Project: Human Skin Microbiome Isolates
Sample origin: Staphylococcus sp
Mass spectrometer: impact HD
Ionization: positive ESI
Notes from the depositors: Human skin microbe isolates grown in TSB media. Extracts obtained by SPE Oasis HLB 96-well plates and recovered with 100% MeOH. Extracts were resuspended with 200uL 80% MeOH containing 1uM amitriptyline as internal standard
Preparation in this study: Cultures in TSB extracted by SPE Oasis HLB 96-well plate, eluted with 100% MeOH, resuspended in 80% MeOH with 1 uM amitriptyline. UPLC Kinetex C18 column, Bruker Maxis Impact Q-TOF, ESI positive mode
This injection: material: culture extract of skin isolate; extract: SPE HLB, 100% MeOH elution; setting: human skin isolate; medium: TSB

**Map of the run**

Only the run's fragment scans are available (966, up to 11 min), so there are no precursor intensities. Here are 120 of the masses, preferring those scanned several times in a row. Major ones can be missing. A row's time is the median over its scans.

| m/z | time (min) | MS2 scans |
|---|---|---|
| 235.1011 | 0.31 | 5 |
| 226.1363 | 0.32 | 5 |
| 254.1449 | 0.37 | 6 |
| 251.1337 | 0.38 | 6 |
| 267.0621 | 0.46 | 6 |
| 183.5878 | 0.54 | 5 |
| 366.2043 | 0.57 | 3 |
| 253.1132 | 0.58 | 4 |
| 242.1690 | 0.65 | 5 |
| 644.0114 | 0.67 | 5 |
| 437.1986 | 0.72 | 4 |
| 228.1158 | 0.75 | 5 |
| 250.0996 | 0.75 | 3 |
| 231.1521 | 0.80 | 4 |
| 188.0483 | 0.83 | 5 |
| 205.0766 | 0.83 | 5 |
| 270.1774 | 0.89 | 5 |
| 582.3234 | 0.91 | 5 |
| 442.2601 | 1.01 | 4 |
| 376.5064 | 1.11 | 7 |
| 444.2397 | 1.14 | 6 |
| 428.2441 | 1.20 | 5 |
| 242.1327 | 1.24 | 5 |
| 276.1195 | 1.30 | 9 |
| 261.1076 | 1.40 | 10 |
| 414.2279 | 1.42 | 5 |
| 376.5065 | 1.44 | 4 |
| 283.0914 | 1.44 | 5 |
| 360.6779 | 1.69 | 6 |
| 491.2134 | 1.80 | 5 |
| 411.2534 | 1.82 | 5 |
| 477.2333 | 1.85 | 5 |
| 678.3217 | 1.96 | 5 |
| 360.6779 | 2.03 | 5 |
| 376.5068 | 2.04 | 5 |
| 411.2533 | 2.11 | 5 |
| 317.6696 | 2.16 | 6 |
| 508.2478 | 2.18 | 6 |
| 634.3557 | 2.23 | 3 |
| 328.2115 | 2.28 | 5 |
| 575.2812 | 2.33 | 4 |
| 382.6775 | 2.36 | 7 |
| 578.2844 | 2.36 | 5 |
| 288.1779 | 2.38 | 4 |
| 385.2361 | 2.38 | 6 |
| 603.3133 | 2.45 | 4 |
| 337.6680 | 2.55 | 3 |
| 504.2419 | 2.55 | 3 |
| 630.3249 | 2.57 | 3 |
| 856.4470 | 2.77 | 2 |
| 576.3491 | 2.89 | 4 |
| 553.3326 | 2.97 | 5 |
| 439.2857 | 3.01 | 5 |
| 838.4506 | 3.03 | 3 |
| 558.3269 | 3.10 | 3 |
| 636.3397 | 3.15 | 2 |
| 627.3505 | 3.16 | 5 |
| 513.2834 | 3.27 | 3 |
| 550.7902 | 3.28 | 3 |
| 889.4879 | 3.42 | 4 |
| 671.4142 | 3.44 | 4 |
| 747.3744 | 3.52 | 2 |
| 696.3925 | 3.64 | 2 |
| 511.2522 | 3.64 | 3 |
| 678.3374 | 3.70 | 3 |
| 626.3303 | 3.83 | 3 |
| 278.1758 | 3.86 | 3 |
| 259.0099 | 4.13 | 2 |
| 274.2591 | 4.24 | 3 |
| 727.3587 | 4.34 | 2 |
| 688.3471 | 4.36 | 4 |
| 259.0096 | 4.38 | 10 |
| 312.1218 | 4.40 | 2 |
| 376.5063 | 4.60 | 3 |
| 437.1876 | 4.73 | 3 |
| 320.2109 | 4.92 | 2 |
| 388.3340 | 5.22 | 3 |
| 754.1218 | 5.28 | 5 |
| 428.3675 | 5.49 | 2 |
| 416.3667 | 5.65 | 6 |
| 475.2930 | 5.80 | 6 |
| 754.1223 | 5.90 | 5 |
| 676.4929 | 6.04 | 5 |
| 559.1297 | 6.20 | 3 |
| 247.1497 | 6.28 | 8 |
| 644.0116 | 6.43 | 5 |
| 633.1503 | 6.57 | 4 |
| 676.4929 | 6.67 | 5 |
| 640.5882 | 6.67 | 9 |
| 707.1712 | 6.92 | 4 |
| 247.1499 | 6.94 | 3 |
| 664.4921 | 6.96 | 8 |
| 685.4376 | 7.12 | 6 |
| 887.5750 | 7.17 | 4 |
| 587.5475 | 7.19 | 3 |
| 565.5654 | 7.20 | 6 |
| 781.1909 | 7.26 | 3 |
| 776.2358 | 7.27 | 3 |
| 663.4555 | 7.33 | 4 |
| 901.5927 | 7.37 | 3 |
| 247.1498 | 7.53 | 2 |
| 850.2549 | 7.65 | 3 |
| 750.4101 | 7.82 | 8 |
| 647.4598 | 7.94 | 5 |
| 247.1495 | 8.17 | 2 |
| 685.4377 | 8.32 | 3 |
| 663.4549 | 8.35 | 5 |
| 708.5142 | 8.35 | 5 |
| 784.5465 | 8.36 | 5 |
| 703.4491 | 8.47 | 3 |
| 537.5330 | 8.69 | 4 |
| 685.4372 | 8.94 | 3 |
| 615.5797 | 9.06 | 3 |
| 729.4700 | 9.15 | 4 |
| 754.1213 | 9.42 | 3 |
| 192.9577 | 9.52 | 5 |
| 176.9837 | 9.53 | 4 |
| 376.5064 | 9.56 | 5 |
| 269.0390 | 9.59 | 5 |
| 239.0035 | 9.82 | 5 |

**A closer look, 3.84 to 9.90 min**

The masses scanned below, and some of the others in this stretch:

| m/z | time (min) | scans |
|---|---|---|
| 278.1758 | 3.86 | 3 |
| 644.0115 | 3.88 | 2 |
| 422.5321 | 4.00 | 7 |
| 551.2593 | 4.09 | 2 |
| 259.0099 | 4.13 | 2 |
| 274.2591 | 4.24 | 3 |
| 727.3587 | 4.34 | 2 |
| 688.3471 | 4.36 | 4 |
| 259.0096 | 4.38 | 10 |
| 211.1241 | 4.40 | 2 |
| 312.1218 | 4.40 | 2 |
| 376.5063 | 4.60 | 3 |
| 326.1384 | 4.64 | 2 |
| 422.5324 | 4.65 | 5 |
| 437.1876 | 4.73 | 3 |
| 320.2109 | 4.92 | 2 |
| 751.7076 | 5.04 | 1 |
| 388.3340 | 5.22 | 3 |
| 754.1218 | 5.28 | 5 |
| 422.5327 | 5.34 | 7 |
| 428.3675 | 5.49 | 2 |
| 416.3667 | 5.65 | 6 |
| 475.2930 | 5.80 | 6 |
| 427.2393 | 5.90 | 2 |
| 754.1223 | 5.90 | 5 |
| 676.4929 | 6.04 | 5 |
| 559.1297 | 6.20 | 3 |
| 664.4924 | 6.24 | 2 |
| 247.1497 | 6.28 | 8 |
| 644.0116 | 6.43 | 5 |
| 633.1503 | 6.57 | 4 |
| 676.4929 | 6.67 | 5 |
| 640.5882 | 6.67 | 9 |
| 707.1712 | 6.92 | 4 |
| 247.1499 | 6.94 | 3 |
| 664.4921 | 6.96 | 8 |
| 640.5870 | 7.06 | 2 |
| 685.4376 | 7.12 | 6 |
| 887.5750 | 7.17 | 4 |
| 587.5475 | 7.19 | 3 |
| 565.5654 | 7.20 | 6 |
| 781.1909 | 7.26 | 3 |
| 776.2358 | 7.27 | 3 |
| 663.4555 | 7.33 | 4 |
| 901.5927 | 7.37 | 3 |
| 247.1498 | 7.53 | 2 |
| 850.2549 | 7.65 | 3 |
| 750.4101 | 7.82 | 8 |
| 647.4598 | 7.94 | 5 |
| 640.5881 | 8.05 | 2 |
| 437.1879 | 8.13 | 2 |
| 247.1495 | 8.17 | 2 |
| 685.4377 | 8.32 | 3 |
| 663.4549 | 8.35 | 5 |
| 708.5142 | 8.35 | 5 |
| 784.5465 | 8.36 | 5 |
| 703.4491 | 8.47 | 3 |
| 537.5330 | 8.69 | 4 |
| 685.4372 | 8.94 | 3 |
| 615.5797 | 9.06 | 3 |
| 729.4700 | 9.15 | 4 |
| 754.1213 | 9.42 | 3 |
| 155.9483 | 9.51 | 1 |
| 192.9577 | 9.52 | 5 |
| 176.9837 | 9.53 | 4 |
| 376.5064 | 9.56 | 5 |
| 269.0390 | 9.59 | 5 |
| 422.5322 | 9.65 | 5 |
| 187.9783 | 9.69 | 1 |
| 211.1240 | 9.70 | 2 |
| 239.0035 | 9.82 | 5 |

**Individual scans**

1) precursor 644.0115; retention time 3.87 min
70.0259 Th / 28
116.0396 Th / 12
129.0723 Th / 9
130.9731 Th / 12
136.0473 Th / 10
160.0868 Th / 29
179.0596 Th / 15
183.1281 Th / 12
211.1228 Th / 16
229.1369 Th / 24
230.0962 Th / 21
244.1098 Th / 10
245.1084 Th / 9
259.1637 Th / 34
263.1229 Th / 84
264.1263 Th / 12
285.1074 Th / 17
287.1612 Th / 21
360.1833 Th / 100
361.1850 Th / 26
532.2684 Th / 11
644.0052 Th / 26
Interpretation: Fragments with one fitting formula: 160.0868 C9H10N3+. Formula: undetermined. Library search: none.

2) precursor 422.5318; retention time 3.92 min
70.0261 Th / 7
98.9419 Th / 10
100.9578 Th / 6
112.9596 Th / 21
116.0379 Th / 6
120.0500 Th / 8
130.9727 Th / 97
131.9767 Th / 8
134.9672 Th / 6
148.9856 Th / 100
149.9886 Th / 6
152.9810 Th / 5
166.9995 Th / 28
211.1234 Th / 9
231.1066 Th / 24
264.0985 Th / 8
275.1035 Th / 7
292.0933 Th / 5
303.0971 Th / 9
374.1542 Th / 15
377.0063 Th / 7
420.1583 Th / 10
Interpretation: Likely inorganic or metal-containing ion. Confidence 0.80.

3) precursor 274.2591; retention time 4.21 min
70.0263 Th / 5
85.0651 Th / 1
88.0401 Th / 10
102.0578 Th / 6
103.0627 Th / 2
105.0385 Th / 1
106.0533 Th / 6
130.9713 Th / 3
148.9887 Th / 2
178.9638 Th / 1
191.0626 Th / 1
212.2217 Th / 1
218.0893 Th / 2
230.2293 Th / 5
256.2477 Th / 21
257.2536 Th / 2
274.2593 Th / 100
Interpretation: Precursor loses H2O to 256.2477. Formula: undetermined. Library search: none.

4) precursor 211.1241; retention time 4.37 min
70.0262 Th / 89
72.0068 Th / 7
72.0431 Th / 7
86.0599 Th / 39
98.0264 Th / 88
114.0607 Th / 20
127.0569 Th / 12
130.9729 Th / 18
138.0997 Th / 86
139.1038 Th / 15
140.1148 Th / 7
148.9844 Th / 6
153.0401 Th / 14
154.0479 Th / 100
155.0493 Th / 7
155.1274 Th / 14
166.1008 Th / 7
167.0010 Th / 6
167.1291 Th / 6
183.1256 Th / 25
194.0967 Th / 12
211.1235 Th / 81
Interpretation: Precursor loses NH3 to 194.0967. Formula: undetermined. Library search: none.

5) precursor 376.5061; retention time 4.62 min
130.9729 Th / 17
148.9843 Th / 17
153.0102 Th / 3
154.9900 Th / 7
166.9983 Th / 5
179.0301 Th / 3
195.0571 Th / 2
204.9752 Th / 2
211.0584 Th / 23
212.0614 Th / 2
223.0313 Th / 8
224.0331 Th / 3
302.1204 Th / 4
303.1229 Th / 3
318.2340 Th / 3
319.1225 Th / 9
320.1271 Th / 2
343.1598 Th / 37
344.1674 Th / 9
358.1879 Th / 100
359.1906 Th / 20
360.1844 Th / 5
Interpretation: Likely inorganic or metal-containing ion. A better scan would help confirm this. Confidence 0.51.

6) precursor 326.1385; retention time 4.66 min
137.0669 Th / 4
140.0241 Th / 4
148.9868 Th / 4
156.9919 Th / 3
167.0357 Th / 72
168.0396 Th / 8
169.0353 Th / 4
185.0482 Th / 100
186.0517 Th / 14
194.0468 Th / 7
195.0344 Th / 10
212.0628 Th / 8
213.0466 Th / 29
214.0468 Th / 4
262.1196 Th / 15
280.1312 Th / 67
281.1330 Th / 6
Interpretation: Likely formula C19H19NO4 ([M+H]+, ion C19H20NO4+).

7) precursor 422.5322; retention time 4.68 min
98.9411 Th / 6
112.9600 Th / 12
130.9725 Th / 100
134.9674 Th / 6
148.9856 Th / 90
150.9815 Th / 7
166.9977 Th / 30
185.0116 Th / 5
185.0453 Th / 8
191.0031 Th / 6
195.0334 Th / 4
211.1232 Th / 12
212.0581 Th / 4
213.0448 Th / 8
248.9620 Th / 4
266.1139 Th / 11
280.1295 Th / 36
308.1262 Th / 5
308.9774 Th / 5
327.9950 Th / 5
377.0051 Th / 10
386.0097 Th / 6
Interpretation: Likely inorganic or metal-containing ion. A better scan would help confirm this. Confidence 0.78.

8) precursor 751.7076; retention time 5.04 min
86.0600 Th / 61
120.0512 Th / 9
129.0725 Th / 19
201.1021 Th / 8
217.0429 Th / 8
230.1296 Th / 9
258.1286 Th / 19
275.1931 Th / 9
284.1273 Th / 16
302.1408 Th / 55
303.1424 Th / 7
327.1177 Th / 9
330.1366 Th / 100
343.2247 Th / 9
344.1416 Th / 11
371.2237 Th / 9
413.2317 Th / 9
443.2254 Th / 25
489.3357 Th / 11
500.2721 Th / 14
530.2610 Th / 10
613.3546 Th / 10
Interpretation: Fragments with one fitting formula: 86.0600 C4H8NO+. Formula candidates: C50H91N2O2+ 0.17. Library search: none.

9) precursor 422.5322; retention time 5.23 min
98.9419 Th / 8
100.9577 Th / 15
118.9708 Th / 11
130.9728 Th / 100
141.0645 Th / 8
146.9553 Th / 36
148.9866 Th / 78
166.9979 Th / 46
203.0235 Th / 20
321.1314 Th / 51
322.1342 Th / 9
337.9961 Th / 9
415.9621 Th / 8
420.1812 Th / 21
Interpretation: Likely inorganic or metal-containing ion. A better scan would help confirm this. Confidence 0.78.

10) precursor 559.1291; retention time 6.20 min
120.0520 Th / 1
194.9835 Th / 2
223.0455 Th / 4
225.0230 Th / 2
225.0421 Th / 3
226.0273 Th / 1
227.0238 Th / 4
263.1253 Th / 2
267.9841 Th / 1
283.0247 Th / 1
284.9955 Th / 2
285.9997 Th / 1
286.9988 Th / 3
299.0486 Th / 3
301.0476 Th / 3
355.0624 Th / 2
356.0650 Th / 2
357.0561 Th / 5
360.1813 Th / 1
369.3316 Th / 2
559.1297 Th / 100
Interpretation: Best ion formula, uncertain: C26H25ClN6NaO3S+. A better scan would help confirm this. Confidence 0.69.
Possible structures for C26H25ClN6O3S [M+Na]+ (probability):
- N#CCCN(C1CCCC1)S(=O)(=O)c1ccc(Nc2ncc3c(n2)-c2ccc(Cl)cc2NC(=O)C3)cc1 0.08
- [C-]#[N+]CCN(C1CCCC1)S(=O)(=O)c1ccc(Nc2ncc3c(n2)-c2ccc(Cl)cc2NC(=O)C3)cc1 0.03
- none of these 0.89
Fragment ions:
- 267.9841 = C12H6ClN2NaS+•
- 360.1813 = C21H22N5O+ loss of C5H3ClNNaO2S
- 559.1297 = C26H25ClN6NaO3S+ (precursor)

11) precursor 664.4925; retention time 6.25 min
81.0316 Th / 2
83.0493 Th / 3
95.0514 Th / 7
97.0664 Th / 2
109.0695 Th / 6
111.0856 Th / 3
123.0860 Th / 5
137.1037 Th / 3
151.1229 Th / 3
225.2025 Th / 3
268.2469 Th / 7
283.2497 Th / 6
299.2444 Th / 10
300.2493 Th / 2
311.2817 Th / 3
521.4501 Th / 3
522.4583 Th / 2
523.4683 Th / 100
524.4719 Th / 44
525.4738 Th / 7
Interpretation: Ion formula C35H71NO8P+; adduct and structure open.

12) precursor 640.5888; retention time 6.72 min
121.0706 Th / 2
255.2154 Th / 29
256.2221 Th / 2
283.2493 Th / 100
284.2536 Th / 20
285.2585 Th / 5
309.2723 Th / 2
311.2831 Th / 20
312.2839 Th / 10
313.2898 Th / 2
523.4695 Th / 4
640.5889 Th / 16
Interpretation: Best ion formula, uncertain: C39H78NO5+.

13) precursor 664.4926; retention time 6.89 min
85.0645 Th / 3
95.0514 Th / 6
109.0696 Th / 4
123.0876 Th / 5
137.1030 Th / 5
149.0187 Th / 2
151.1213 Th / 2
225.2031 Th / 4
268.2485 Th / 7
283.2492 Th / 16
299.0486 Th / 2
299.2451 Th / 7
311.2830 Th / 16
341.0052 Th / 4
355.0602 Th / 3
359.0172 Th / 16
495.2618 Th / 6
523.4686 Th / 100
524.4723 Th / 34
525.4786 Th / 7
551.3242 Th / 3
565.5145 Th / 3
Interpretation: Best ion formula, uncertain: C35H71NO8P+.

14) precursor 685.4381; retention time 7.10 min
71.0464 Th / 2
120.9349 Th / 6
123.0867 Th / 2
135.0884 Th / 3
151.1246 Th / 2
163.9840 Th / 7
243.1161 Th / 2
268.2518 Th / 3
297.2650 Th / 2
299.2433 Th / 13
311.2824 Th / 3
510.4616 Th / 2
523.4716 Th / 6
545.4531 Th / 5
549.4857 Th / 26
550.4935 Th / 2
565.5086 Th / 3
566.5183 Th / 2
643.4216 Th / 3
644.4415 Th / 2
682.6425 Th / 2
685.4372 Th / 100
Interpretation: Best ion formula, uncertain: C37H67O7P2+. A better scan would help confirm this.

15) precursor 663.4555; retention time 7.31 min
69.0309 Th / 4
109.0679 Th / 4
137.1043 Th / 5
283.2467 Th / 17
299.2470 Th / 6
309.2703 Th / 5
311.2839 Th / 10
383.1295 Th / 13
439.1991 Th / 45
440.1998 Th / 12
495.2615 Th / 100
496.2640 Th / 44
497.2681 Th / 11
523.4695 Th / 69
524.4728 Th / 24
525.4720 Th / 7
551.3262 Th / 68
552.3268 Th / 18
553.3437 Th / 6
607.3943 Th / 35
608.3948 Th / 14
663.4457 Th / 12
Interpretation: Ion formula C42H64O4P+; adduct and structure open. A better scan would help confirm this.

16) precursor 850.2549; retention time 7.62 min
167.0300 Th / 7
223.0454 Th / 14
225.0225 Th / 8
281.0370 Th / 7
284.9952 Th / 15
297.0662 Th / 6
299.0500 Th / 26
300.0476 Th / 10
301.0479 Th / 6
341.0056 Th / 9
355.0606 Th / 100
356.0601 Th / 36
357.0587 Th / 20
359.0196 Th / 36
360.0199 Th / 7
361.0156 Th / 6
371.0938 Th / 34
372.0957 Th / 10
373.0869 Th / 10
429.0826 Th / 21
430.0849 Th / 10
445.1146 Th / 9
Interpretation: Best ion formula, uncertain: C42H44NO18+. Another ion of the same compound would help confirm this. Confidence 0.71.
Fragment ions:
- 223.0454 = C7H11O8+
- 356.0601 = C14H14NO10+
- 360.0199 = C12H10NO12+
- 429.0826 = C21H17O10+

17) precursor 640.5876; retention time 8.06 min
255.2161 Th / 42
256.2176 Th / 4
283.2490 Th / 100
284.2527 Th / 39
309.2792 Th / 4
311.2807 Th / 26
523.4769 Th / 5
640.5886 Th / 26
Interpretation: Best ion formula, uncertain: C39H78NO5+.

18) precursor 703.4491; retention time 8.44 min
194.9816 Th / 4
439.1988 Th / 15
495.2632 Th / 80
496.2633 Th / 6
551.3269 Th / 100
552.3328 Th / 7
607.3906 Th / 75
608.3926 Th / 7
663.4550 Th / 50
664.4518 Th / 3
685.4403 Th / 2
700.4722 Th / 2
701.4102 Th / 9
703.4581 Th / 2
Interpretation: Best ion formula, uncertain: C42H65NaO5P+. Confidence 0.87.
Fragment ions:
- 194.9816 = C6H5NaO4P+
- 495.2632 = C28H41NaO4P+
- 663.4550 = C42H64O4P+ loss of HNaO

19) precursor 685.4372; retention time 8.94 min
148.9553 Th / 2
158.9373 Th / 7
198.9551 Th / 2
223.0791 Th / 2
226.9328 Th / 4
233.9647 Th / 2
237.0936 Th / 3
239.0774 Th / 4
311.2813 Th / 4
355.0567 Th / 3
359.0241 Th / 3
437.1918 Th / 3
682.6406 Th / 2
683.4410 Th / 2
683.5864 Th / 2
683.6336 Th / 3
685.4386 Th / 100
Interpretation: Best ion formula, uncertain: C42H63NaO4P+. Another ion of the same compound would help confirm this.

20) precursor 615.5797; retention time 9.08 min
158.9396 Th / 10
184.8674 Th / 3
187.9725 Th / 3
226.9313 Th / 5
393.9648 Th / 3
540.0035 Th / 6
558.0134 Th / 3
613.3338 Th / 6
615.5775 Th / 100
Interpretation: Likely inorganic or metal-containing ion. Confidence 0.80.

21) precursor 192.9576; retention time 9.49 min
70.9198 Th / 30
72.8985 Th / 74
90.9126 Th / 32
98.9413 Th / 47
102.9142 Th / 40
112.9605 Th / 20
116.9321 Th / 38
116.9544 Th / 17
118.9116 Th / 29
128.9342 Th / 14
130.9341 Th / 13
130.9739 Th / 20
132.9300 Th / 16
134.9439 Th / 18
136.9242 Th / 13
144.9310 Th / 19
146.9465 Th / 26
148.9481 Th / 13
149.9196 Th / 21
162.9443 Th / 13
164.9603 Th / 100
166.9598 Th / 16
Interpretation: Likely inorganic or metal-containing ion. Confidence 0.80.

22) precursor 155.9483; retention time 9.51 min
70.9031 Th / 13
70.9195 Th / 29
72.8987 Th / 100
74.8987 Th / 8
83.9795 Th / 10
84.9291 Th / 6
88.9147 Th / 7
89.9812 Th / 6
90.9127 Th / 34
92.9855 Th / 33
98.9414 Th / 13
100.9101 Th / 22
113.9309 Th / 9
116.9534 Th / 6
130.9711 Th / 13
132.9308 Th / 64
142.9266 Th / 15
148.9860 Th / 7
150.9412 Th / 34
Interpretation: Likely inorganic or metal-containing ion. Confidence 0.80.

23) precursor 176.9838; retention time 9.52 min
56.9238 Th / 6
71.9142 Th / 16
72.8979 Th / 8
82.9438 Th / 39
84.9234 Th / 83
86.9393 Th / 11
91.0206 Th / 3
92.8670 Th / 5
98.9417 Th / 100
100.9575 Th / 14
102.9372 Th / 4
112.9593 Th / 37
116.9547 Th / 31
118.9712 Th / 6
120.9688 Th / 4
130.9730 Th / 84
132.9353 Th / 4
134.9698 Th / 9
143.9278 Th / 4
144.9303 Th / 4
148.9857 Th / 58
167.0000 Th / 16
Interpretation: Likely inorganic or metal-containing ion. Confidence 0.80.

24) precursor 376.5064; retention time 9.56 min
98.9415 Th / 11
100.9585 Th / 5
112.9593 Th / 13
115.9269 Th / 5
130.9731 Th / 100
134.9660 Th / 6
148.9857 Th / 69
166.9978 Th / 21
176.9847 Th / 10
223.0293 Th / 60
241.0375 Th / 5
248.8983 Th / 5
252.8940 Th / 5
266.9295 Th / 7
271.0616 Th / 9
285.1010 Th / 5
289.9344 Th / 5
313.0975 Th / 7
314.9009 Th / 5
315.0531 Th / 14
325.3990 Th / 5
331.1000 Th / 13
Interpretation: Likely inorganic or metal-containing ion. A better scan would help confirm this. Confidence 0.78.

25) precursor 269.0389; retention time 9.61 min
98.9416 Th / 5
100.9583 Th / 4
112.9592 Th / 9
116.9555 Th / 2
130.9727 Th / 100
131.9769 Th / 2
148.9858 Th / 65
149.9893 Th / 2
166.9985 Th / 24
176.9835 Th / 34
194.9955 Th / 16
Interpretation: Likely inorganic or metal-containing ion. Confidence 0.80.

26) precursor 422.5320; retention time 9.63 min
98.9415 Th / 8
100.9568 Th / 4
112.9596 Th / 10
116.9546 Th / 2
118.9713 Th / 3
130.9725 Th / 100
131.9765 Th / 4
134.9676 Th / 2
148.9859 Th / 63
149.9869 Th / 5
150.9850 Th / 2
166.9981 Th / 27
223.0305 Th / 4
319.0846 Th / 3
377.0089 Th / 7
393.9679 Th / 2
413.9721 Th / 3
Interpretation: Likely inorganic or metal-containing ion. Confidence 0.80.

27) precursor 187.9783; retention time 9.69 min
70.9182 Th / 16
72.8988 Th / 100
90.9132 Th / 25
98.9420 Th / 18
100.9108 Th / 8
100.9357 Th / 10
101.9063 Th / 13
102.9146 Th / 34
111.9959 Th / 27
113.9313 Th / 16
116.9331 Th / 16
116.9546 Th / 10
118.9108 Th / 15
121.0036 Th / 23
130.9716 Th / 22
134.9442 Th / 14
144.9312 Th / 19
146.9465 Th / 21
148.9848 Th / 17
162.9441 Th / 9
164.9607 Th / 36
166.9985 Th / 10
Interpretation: Likely inorganic or metal-containing ion. Confidence 0.80.

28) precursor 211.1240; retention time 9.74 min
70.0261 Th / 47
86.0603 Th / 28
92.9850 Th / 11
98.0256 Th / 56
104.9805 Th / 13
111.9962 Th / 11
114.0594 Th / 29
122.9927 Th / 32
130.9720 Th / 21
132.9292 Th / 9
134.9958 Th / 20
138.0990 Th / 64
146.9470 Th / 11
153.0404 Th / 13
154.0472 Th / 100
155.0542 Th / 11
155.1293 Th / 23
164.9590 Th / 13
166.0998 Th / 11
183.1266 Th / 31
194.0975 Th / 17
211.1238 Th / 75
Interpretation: Precursor loses NH3 to 194.0975. Formula: undetermined. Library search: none.

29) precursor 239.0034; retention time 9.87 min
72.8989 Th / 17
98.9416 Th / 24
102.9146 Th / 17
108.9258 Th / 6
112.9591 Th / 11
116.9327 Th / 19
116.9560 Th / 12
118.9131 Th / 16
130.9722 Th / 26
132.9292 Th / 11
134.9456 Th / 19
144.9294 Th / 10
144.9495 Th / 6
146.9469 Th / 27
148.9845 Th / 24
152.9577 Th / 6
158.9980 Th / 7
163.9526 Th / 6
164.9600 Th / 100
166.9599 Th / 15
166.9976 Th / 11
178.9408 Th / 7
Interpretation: Likely inorganic or metal-containing ion. Confidence 0.80.

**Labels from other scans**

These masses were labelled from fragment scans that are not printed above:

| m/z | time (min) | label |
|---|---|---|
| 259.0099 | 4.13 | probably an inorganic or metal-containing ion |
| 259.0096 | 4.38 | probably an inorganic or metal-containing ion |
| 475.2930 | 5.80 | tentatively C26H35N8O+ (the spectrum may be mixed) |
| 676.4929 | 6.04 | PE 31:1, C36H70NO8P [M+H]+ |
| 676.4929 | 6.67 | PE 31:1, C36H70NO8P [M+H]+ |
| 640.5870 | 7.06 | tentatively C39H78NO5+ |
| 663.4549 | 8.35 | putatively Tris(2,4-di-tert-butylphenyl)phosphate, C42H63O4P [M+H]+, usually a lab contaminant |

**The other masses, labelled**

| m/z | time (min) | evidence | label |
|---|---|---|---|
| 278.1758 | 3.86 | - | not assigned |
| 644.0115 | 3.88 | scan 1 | not assigned |
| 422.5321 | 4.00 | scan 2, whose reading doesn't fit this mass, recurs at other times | not assigned (perhaps background, or a peak's tail) |
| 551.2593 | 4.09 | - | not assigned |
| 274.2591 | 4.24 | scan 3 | not assigned |
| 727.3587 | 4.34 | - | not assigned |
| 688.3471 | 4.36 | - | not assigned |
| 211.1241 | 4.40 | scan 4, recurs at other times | not assigned (perhaps background, or a peak's tail) |
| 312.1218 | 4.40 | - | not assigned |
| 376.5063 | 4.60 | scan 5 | probably an inorganic or metal-containing ion |
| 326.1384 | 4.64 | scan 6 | probably C19H19NO4 [M+H]+ |
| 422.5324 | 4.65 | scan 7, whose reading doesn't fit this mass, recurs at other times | not assigned (perhaps background, or a peak's tail) |
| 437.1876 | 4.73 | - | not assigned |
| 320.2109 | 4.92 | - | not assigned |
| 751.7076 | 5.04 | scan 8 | not assigned |
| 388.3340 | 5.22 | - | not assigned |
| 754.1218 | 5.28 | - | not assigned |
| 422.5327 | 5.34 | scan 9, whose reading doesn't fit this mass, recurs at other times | not assigned (perhaps background, or a peak's tail) |
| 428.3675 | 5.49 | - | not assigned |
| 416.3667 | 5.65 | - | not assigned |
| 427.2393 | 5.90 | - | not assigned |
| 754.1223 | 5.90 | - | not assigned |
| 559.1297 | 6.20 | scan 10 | tentatively C26H25ClN6NaO3S+ |
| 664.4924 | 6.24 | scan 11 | probably C35H71NO8P+ |
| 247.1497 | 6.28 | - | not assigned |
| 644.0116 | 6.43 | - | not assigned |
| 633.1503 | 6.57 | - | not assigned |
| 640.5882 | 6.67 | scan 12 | tentatively C39H78NO5+ |
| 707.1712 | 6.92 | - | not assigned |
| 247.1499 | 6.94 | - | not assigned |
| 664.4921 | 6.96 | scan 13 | tentatively C35H71NO8P+ |
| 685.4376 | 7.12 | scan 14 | tentatively C37H67O7P2+ |
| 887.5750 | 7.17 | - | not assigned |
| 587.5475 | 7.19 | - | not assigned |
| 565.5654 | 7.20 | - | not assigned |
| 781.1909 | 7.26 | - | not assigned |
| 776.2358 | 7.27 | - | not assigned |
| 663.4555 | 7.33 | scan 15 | probably C42H64O4P+ |
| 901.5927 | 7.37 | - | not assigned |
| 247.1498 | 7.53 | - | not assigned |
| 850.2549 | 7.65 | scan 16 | tentatively C42H44NO18+ |
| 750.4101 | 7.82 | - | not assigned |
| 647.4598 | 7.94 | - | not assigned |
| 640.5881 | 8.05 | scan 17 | tentatively C39H78NO5+ |
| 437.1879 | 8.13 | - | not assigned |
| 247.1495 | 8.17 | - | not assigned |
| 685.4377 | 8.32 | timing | probably [M+Na]+ of the molecule that gives 663.4549 (putatively Tris(2,4-di-tert-butylphenyl)phosphate), usually a lab contaminant |
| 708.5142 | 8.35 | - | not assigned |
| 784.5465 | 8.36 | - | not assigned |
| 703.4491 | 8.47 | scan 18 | tentatively C42H65NaO5P+ |
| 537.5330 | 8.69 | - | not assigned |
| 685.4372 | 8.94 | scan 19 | tentatively C42H63NaO4P+ |
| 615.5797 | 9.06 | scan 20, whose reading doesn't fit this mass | not assigned |
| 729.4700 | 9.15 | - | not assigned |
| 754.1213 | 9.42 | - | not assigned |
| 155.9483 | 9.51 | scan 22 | probably an inorganic or metal-containing ion |
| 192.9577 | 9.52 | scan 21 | probably an inorganic or metal-containing ion |
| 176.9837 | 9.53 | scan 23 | probably an inorganic or metal-containing ion |
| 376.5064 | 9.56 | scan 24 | probably an inorganic or metal-containing ion |
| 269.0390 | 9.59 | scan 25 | probably an inorganic or metal-containing ion |
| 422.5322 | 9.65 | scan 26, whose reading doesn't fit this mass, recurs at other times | not assigned (perhaps background, or a peak's tail) |
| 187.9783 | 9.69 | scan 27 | probably an inorganic or metal-containing ion |
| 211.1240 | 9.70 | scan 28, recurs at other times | not assigned (perhaps background, or a peak's tail) |
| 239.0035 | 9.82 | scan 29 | probably an inorganic or metal-containing ion |

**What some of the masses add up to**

- At 8.35 min, 2 masses probably come from one molecule, putatively Tris(2,4-di-tert-butylphenyl)phosphate (C42H63O4P), usually a lab contaminant: 663.4549 [M+H]+ and 685.4377 [M+Na]+.